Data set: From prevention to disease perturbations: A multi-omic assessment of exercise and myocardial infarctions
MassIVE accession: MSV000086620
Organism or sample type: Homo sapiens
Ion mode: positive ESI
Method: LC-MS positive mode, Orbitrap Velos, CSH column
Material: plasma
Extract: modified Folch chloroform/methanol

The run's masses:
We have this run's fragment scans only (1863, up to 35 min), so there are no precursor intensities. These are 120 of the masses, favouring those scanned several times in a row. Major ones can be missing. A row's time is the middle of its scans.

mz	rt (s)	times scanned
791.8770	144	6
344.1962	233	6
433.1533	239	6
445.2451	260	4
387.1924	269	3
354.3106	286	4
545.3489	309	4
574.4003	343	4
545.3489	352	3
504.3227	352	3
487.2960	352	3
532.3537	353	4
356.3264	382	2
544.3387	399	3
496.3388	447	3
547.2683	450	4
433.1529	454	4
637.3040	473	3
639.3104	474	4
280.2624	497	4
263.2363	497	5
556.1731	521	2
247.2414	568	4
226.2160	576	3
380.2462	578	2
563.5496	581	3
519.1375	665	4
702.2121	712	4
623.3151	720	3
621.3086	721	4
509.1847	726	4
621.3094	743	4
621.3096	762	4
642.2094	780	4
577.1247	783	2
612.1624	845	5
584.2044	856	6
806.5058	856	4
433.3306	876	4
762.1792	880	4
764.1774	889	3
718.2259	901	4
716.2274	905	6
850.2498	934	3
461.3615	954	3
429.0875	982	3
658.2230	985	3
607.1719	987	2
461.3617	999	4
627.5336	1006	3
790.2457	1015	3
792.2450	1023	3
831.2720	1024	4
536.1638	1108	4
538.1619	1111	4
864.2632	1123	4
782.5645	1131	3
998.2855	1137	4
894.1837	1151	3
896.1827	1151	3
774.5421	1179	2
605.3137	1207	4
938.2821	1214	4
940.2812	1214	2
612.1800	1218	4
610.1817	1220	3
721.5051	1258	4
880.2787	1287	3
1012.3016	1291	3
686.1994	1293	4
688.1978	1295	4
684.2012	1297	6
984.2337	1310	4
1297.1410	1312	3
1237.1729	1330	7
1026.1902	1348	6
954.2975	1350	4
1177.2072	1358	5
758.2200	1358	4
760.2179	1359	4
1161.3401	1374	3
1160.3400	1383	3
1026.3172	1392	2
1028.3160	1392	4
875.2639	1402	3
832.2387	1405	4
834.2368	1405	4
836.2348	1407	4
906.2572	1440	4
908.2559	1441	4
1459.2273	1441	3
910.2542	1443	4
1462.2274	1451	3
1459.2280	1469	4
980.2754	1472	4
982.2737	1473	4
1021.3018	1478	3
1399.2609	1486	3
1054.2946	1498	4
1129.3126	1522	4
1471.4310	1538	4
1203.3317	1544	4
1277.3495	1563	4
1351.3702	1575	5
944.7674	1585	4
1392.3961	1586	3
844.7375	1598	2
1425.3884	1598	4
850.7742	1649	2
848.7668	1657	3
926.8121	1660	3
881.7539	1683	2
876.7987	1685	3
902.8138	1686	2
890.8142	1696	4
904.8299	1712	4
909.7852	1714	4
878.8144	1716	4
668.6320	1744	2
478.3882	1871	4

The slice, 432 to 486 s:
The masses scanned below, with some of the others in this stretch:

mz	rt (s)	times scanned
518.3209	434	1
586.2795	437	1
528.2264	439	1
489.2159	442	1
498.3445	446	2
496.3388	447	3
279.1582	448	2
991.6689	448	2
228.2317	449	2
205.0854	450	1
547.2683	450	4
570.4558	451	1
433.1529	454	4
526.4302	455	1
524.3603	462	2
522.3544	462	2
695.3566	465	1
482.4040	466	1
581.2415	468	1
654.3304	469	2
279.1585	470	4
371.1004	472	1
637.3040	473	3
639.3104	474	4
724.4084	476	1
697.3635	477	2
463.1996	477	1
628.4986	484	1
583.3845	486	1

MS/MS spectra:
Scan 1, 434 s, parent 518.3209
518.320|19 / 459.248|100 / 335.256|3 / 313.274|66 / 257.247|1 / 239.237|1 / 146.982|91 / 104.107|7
A weak lead: LPC 16:0, C24H50NO7P, [M+Na]+.
Peaks: 518.320 = C24H50NNaO7P+ precursor; 459.248 = C21H41NaO7P+; 313.274 = C19H37O3+; 146.982 = C2H5NaO4P+; 104.107 = C5H14NO+

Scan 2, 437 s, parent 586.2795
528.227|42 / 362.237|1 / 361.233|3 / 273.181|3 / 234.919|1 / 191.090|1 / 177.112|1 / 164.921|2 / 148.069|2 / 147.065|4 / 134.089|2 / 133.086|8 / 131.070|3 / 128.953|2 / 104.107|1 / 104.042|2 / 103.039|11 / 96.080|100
By mass alone: 133.086 C6H13O3+, 103.039 C4H7O3+, 96.080 C6H10N+.

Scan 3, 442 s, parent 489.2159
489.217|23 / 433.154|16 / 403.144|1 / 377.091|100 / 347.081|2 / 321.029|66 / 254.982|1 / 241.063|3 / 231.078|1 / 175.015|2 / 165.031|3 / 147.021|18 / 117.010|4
Precursor loses C4H8 to 433.154. Candidate ion formulas, none certain: C23H39O7P2+ 0.29.

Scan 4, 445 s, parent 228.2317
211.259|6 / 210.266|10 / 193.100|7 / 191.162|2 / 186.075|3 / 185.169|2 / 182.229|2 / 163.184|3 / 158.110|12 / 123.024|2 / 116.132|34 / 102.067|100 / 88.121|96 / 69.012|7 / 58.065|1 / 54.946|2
Tentative composition C14H30NO+. This scan alone may not settle the call. Much of the strong signal is not assigned to this ion.

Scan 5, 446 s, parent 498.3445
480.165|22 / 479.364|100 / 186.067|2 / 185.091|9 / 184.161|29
Tentative composition C24H51NO7P+. What was isolated is the M+2 isotope of that ion.

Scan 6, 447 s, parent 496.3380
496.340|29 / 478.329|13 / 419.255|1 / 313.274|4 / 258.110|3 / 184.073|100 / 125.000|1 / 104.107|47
Level 3: LPC 16:0 | C24H50NO7P | [M+H]+. Branching and the place of the chain on the backbone are not determined.
Peaks: 496.340 = C24H51NO7P+ precursor; 478.329 = C24H49NO6P+; 313.274 = C19H37O3+; 184.073 = C5H15NO4P+; 104.107 = C5H14NO+

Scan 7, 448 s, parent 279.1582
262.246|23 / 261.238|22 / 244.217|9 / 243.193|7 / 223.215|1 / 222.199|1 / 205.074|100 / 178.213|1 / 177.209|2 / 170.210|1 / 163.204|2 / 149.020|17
Composition C16H23O4+; not identified further. This scan alone may not settle the call. Much of the strong signal is not assigned to this ion.

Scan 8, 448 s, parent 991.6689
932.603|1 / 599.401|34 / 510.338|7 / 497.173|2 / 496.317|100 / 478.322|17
Appears at about the same time as scan 6, and together they fit one molecule, C24H50NO7P, as [M+H]+ there and [2M+H]+ here. That would make the ion C48H101N2O14P2+.
Peaks: 510.338 = C35H44NO2+; 496.317 = C27H47NO5P+

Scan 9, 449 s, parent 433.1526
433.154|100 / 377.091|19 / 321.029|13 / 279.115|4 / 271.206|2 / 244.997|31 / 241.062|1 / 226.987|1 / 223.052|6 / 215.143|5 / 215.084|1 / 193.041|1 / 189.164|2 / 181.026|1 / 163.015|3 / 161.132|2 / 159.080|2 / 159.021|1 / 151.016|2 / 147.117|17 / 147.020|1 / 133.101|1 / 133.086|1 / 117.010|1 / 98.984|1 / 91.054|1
Precursor loses C4H8 to 377.091. By mass alone: 161.132 C12H17+, 147.117 C11H15+. Candidate ion formulas, none certain: C19H31O7P2+ 0.26.

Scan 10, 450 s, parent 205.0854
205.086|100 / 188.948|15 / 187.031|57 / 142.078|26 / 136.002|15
Tentative composition C12H13O3+. This scan alone may not settle the call.

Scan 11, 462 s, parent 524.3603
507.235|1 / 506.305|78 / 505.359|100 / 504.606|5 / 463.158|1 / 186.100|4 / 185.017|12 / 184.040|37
Tentative composition C26H53NO7P+. What was isolated is the M+2 isotope of that ion.

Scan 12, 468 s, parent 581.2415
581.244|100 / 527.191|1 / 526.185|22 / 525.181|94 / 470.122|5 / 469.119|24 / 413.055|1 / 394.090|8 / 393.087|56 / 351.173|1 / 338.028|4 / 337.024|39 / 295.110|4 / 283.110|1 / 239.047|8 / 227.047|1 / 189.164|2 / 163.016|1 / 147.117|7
Precursor loses C4H8 to 525.181. By mass alone: 147.117 C11H15+.

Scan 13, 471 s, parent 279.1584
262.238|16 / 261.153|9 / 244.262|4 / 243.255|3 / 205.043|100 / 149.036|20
Tentative composition C16H23O4+. This scan alone may not settle the call. Much of the strong signal is not assigned to this ion.

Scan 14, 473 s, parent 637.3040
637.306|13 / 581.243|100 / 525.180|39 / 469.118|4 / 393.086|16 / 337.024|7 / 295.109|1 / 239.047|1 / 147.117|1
Precursor loses C4H8 to 581.243. Candidate ion formulas, none certain: C27H50NaO15+ 0.39.

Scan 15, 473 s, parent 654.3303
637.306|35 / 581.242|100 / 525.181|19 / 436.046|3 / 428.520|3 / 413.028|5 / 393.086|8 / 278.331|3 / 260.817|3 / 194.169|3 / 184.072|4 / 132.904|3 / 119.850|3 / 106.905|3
Tentative composition C33H54NO8P2+.
Chance of each structure for C33H50O8P2 [M+NH4]+: CC(C)(C)c1ccc(OP2(=O)OCC3(CO2)COP(=O)(Oc2ccc(C(C)(C)C)cc2C(C)(C)C)OC3)c(C(C)(C)C)c1 0.33; other 0.67
Peaks: 637.306 = C33H51O8P2+; 581.242 = C29H43O8P2+; 525.181 = C25H35O8P2+; 393.086 = C15H23O8P2+

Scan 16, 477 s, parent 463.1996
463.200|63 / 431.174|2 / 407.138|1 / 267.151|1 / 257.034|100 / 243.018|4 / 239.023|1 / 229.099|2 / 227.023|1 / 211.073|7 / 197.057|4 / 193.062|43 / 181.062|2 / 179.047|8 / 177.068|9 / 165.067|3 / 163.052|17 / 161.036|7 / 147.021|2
Candidate ion formulas, none certain: C21H37O7P2+ 0.36.

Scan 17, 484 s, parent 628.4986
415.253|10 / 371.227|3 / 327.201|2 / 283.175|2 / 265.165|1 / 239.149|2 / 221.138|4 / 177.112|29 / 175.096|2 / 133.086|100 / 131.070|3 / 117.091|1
[M+NH4]+ of C32H66O10; a weak lead is CCCCCCCCCCCCCCOCCOCCOCCOCCOCCOCCOCCOCCOCCO or something close to it.
Peaks: 415.253 = C18H39O10+; 221.138 = C10H21O5+; 177.112 = C8H17O4+; 133.086 = C6H13O3+

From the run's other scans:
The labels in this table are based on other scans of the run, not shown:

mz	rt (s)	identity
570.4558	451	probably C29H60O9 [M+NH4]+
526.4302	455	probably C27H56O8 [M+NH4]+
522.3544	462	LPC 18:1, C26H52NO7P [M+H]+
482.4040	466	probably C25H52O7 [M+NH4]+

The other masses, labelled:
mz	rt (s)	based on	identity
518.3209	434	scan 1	tentatively LPC 16:0, C24H50NO7P [M+Na]+
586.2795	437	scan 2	unknown
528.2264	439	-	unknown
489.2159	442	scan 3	unknown
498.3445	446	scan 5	perhaps an isotope peak of C24H51NO7P+
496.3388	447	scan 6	LPC 16:0, C24H50NO7P [M+H]+
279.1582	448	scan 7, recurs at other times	probably C16H23O4+ (the spectrum may be mixed) (perhaps background, or a peak's tail)
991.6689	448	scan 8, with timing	probably [2M+H]+ of the molecule that gives 496.3388 (LPC 16:0)
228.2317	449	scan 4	tentatively C14H30NO+ (the spectrum may be mixed)
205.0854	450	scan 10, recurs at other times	tentatively C12H13O3+ (perhaps background, or a peak's tail)
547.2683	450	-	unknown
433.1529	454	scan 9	unknown
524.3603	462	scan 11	perhaps an isotope peak of C26H53NO7P+
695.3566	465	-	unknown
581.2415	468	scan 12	unknown
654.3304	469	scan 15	tentatively C33H54NO8P2+
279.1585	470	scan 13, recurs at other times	tentatively C16H23O4+ (the spectrum may be mixed) (perhaps background, or a peak's tail)
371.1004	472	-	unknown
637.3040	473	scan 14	unknown
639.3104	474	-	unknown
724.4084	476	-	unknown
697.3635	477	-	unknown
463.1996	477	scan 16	unknown
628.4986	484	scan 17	tentatively CCCCCCCCCCCCCCOCCOCCOCCOCCOCCOCCOCCOCCOCCO or an isomer, C32H66O10 [M+NH4]+, usually a lab contaminant
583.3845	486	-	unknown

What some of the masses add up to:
- At 447 s, 2 masses probably come from one molecule, LPC 16:0 (C24H50NO7P): 496.3388 [M+H]+ and 991.6689 [2M+H]+.